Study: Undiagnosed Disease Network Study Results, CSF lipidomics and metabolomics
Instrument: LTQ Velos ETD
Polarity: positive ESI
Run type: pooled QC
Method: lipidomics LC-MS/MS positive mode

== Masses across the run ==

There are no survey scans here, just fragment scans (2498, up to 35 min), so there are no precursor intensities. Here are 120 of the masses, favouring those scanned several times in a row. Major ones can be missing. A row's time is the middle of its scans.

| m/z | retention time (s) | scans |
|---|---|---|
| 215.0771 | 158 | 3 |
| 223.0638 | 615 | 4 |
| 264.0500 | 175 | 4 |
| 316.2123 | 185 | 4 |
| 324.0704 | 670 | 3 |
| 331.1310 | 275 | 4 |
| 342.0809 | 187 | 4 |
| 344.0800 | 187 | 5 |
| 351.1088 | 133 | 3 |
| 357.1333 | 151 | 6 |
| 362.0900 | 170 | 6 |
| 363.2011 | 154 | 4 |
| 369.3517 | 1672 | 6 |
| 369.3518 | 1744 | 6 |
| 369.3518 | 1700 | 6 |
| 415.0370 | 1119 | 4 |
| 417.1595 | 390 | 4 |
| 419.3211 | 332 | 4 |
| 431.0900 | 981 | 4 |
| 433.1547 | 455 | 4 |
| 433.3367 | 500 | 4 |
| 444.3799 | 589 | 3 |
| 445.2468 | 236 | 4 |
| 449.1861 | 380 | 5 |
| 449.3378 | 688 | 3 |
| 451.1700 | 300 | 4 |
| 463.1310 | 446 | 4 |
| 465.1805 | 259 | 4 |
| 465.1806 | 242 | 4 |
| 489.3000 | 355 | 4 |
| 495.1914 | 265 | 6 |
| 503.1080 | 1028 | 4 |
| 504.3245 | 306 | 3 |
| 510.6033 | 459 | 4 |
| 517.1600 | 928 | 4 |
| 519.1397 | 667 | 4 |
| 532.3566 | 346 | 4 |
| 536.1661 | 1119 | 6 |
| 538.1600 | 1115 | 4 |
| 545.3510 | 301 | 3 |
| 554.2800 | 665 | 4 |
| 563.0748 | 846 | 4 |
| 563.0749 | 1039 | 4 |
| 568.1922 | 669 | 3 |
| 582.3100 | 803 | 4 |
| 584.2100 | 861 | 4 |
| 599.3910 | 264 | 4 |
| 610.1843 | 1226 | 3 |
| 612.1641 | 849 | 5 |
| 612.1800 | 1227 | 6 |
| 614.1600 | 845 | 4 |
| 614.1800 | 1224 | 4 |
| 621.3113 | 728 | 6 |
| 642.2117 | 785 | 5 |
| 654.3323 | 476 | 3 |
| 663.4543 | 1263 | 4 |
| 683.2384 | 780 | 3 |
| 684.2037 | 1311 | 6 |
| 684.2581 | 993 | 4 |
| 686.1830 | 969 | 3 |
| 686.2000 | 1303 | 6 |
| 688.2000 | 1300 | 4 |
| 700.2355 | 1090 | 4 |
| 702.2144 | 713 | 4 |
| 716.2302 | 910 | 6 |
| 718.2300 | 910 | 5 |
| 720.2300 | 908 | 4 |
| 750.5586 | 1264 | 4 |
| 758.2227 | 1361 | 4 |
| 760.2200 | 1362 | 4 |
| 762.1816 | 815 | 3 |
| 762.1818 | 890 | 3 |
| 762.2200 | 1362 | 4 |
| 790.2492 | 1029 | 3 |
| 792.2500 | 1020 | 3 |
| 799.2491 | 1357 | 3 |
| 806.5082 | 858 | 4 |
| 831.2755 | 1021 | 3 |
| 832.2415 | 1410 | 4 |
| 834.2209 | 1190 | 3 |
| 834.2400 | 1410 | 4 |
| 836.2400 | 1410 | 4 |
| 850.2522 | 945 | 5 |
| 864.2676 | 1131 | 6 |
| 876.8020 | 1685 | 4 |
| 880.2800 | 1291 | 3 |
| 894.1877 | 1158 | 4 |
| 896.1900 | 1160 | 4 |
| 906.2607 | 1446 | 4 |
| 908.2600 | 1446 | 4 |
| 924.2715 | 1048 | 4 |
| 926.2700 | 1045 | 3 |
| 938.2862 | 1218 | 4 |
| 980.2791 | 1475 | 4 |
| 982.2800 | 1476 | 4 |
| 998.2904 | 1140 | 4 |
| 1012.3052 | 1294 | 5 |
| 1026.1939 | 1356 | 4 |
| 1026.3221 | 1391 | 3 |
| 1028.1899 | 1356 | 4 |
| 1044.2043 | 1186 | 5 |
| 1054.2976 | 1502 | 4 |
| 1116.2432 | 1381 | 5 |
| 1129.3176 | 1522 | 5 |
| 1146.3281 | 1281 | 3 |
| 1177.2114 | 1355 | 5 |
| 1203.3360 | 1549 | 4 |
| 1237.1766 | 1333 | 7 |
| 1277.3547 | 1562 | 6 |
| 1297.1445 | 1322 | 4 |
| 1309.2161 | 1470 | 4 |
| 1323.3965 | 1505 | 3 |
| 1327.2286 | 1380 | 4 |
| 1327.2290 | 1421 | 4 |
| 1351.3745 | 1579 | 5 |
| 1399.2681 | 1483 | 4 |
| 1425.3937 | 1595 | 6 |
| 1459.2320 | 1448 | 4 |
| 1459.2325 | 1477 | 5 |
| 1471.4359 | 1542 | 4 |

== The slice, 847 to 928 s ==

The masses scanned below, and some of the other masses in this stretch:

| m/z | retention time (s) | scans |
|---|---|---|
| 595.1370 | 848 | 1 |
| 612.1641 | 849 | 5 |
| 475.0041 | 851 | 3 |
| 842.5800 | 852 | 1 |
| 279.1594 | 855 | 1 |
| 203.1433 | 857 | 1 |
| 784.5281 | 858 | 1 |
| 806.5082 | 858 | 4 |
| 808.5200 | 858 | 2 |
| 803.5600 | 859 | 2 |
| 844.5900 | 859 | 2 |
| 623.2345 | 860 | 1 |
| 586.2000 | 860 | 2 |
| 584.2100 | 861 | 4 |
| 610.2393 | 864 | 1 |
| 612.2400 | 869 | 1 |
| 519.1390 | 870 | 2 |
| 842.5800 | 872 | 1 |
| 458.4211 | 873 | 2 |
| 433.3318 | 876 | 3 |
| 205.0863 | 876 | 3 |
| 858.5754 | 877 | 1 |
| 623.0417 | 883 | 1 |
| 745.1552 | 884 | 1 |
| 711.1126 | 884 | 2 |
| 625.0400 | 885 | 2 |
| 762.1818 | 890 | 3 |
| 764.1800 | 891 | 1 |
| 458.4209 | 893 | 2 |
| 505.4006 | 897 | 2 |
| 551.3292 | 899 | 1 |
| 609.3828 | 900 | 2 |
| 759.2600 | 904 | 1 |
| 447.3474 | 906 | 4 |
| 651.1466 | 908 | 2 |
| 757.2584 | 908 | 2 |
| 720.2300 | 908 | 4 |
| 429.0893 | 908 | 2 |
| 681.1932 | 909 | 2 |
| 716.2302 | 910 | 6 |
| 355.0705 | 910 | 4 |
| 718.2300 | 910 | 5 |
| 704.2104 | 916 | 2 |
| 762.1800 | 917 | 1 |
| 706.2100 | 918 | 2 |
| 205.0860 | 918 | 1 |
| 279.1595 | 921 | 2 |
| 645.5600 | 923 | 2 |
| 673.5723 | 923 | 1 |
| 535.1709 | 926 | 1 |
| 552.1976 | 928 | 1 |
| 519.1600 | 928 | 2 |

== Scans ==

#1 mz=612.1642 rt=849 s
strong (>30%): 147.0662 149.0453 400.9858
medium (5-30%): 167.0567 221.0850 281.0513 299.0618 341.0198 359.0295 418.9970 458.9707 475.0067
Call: Likely siloxane background ion. Confidence 0.95.

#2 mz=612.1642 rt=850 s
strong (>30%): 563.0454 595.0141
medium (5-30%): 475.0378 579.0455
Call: Likely siloxane background ion. A better scan would help confirm this. Confidence 0.93.

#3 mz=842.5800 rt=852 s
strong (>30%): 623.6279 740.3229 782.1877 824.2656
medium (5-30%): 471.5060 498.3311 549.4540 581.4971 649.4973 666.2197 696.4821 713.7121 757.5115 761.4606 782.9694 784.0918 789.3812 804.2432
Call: Best ion formula, uncertain: C50H76N5O6+. Another ion of the same compound would help confirm this. Much of the strong signal is not assigned to this ion.

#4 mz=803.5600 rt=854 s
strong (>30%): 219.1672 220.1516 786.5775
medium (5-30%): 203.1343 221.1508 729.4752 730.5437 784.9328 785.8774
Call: Best ion formula, uncertain: C48H73N4O6+. The selected precursor is its M+2 isotope peak.

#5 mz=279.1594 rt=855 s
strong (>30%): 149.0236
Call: Likely formula C16H22O4 ([M+H]+, ion C16H23O4+). Confidence 0.77. Likely class: Benzene and substituted derivatives.
Ranked candidates for C16H22O4 [M+H]+: 0.27 Dibutyl phthalate, CCCCOC(=O)c1ccccc1C(=O)OCCCC | 0.06 Diisobutyl phthalate, CC(C)COC(=O)c1ccccc1C(=O)OCC(C)C | 0.05 Octyl hydrogen phthalate, CCCCCCCCOC(=O)c1ccccc1C(=O)O | 0.62 not listed
Peak formulas, by exact mass: 149.0236: C8H5O3+

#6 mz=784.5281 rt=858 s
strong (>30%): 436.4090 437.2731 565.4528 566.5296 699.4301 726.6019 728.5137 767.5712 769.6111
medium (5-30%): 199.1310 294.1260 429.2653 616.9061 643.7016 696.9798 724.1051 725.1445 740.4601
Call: Best ion formula, uncertain: C48H70N3O6+. Another ion of the same compound would help confirm this.

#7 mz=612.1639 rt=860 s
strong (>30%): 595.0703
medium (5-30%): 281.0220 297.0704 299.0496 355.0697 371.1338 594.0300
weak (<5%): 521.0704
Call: Likely siloxane background ion. A better scan would help confirm this. Confidence 0.93.

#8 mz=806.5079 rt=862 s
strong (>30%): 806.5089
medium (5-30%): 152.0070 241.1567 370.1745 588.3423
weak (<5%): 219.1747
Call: [M+Na]+ of C48H69N3O6; a weak lead is CC(C)Cc1cc(Cn2c(=O)n(Cc3cc(CC(C)C)c(O)c(C(C)(C)C)c3)c(=O)n(Cc3cc(CC(C)C)c(O)c(C(C)(C)C)c3)c2=O)cc(C(C)(C)C)c1O or something close to it. Confidence 0.51. Likely class: Benzene and substituted derivatives.
Peak formulas, by exact mass: 806.5089: precursor | 370.1745: C18H25N3NaO4+ | 241.1567: C15H22NaO+ | 219.1747: C15H23O+ | 152.0070: C3H3N3NaO3+

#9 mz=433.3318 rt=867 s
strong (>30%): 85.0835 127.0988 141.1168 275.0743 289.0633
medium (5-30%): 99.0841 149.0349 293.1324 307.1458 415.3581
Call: Best ion formula, uncertain: C27H45O4+. A better scan would help confirm this. Much of the strong signal is not assigned to this ion.

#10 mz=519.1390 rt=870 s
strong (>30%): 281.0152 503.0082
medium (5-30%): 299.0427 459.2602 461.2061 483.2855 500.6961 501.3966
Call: Likely siloxane background ion. A better scan would help confirm this. Confidence 0.93.

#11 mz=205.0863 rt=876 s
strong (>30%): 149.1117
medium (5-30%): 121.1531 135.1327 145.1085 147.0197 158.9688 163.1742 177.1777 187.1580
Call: Best ion formula, uncertain: C12H13O3+. A better scan would help confirm this. Much of the strong signal is not assigned to this ion.

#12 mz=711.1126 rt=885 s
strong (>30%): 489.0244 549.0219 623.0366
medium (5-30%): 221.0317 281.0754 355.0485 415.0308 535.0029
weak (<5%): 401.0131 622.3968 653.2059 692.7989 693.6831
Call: Likely siloxane background ion. A better scan would help confirm this. Confidence 0.93.

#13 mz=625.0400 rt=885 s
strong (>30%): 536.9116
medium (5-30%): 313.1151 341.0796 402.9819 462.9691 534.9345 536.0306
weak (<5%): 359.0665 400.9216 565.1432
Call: Likely inorganic or metal-containing ion. A better scan would help confirm this. Confidence 0.78.

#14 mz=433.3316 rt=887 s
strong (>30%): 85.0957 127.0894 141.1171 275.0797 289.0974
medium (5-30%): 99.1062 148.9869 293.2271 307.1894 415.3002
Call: Best ion formula, uncertain: C27H45O4+. A better scan would help confirm this. Much of the strong signal is not assigned to this ion.

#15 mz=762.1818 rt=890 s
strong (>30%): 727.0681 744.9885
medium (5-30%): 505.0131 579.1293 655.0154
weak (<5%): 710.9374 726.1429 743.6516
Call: Likely siloxane background ion. A better scan would help confirm this. Confidence 0.93.

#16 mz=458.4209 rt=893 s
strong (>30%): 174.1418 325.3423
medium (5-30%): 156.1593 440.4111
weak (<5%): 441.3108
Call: Best ion formula, uncertain: C27H56NO4+.

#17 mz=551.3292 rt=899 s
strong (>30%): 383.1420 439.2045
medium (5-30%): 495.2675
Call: Tentatively bis(2,4-ditert-butylphenyl) phenyl phosphate, CC(C)(C)c1ccc(OP(=O)(Oc2ccccc2)Oc2ccc(C(C)(C)C)cc2C(C)(C)C)c(C(C)(C)C)c1 (C34H47O4P, [M+H]+). Confidence 0.55. Likely class: Organic phosphoric acids and derivatives.
Ranked candidates for C34H47O4P [M+H]+: 0.55 bis(2,4-ditert-butylphenyl) phenyl phosphate, CC(C)(C)c1ccc(OP(=O)(Oc2ccccc2)Oc2ccc(C(C)(C)C)cc2C(C)(C)C)c(C(C)(C)C)c1 | 0.45 not listed
Peak formulas, by exact mass: 495.2675: C30H40O4P+ loss of C4H8 | 439.2045: C26H32O4P+ | 383.1420: C22H24O4P+

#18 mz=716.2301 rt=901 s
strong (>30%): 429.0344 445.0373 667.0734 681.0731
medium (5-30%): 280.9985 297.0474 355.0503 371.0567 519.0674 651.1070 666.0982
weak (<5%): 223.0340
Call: Likely siloxane background ion. A better scan would help confirm this. Confidence 0.93.

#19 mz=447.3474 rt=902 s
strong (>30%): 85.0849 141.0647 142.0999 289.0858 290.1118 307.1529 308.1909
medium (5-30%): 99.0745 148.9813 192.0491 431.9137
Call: The ion is C28H47O4+. A better scan would help confirm this. Much of the strong signal is not assigned to this ion.

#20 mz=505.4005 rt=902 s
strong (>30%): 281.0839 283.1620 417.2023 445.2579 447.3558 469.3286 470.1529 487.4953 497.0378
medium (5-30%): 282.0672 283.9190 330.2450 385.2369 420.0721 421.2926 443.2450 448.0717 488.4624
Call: Best ion formula, uncertain: C30H53N2O4+. A better scan would help confirm this. Much of the strong signal is not assigned to this ion.

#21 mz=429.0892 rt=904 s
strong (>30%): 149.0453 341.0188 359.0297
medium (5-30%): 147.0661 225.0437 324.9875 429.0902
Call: Likely siloxane background ion. Confidence 0.95.

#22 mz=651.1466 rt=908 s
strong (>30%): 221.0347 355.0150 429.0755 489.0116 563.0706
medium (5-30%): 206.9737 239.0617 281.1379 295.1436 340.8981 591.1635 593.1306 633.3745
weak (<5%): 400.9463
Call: Likely siloxane background ion. A better scan would help confirm this. Confidence 0.93.

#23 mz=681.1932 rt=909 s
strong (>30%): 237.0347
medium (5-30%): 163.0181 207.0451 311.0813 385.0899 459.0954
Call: Candidate ion formulas, none certain: C33H33N2O14+ 0.37.

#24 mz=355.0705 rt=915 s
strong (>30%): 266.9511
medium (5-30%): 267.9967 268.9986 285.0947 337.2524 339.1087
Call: Likely siloxane background ion. A better scan would help confirm this. Confidence 0.93.

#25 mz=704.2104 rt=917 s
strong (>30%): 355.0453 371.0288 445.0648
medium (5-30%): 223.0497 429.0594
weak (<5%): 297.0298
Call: Likely siloxane background ion. A better scan would help confirm this. Confidence 0.93.

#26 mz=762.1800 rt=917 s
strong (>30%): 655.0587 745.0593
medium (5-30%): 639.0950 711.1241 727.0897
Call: Likely siloxane background ion. A better scan would help confirm this. Confidence 0.79.

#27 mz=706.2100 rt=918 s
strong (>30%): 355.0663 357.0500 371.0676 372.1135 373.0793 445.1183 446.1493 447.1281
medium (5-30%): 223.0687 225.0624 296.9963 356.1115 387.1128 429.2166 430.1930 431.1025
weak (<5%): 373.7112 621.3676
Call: Likely siloxane background ion. A better scan would help confirm this. Confidence 0.93.

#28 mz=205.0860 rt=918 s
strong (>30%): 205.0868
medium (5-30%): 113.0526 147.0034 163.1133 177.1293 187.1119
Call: Best ion formula, uncertain: C12H13O3+.

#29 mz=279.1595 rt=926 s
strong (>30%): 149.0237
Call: Likely formula C16H22O4 ([M+H]+, ion C16H23O4+). Confidence 0.77. Likely class: Benzene and substituted derivatives.
Ranked candidates for C16H22O4 [M+H]+: 0.27 Dibutyl phthalate, CCCCOC(=O)c1ccccc1C(=O)OCCCC | 0.08 Diisobutyl phthalate, CC(C)COC(=O)c1ccccc1C(=O)OCC(C)C | 0.07 Octyl hydrogen phthalate, CCCCCCCCOC(=O)c1ccccc1C(=O)O | 0.58 not listed
Peak formulas, by exact mass: 149.0237: C8H5O3+

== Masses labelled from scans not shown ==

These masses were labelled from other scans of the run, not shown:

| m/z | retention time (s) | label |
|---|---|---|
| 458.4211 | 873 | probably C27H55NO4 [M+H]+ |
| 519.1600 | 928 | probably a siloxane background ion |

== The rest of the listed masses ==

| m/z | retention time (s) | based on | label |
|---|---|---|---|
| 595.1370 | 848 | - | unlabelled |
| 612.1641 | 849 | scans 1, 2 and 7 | probably a siloxane background ion |
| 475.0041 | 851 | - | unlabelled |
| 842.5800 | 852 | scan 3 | tentatively C50H76N5O6+ (the spectrum may be mixed) |
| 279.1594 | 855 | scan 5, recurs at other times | probably C16H22O4 [M+H]+ (perhaps background, or a peak's tail) |
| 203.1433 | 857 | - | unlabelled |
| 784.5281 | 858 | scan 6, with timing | probably [M+H]+ of the molecule that gives 806.5082 (C48H69N3O6), usually a lab contaminant |
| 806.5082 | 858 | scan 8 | tentatively CC(C)Cc1cc(Cn2c(=O)n(Cc3cc(CC(C)C)c(O)c(C(C)(C)C)c3)c(=O)n(Cc3cc(CC(C)C)c(O)c(C(C)(C)C)c3)c2=O)cc(C(C)(C)C)c1O or an isomer, C48H69N3O6 [M+Na]+, usually a lab contaminant |
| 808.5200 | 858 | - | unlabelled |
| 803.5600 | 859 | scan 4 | perhaps an isotope peak of C48H73N4O6+ |
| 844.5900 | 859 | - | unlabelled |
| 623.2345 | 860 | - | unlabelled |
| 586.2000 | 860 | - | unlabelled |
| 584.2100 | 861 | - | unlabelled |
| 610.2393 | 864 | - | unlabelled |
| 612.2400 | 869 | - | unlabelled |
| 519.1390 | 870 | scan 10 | probably a siloxane background ion |
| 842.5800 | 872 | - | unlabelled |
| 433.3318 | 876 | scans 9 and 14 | tentatively C27H45O4+ (the spectrum may be mixed) |
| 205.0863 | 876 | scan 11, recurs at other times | tentatively C12H13O3+ (the spectrum may be mixed) (perhaps background, or a peak's tail) |
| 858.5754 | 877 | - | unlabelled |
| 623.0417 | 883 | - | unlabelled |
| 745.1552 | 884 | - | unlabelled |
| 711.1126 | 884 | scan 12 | probably a siloxane background ion |
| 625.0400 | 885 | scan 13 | probably an inorganic or metal-containing ion |
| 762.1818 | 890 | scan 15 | probably a siloxane background ion |
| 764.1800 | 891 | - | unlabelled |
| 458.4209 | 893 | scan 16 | tentatively C27H56NO4+ |
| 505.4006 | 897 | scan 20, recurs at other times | tentatively C30H53N2O4+ (the spectrum may be mixed) (perhaps background, or a peak's tail) |
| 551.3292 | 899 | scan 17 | tentatively bis(2,4-ditert-butylphenyl) phenyl phosphate, C34H47O4P [M+H]+, usually a lab contaminant |
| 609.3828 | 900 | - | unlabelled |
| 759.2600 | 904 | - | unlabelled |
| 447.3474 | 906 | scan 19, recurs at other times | probably C28H47O4+ (the spectrum may be mixed) (perhaps background, or a peak's tail) |
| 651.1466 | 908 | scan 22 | probably a siloxane background ion |
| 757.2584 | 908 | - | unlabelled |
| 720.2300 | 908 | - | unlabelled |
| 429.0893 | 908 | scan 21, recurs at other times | probably a siloxane background ion (perhaps background, or a peak's tail) |
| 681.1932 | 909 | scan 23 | unlabelled |
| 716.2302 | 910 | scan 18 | probably a siloxane background ion |
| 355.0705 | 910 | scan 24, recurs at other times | probably a siloxane background ion (perhaps background, or a peak's tail) |
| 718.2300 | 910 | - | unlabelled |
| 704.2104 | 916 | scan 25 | probably a siloxane background ion |
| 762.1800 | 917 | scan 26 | probably a siloxane background ion |
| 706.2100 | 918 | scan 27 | probably a siloxane background ion |
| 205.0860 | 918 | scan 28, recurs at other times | tentatively C12H13O3+ (perhaps background, or a peak's tail) |
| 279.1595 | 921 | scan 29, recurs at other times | probably C16H22O4 [M+H]+ (perhaps background, or a peak's tail) |
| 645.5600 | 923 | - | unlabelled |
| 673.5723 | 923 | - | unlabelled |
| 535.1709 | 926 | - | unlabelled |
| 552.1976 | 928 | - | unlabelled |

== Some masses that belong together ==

- At 858 s, 2 masses probably come from one molecule, tentatively CC(C)Cc1cc(Cn2c(=O)n(Cc3cc(CC(C)C)c(O)c(C(C)(C)C)c3)c(=O)n(Cc3cc(CC(C)C)c(O)c(C(C)(C)C)c3)c2=O)cc(C(C)(C)C)c1O or an isomer (C48H69N3O6), usually a lab contaminant: 806.5082 [M+Na]+ and 784.5281 [M+H]+.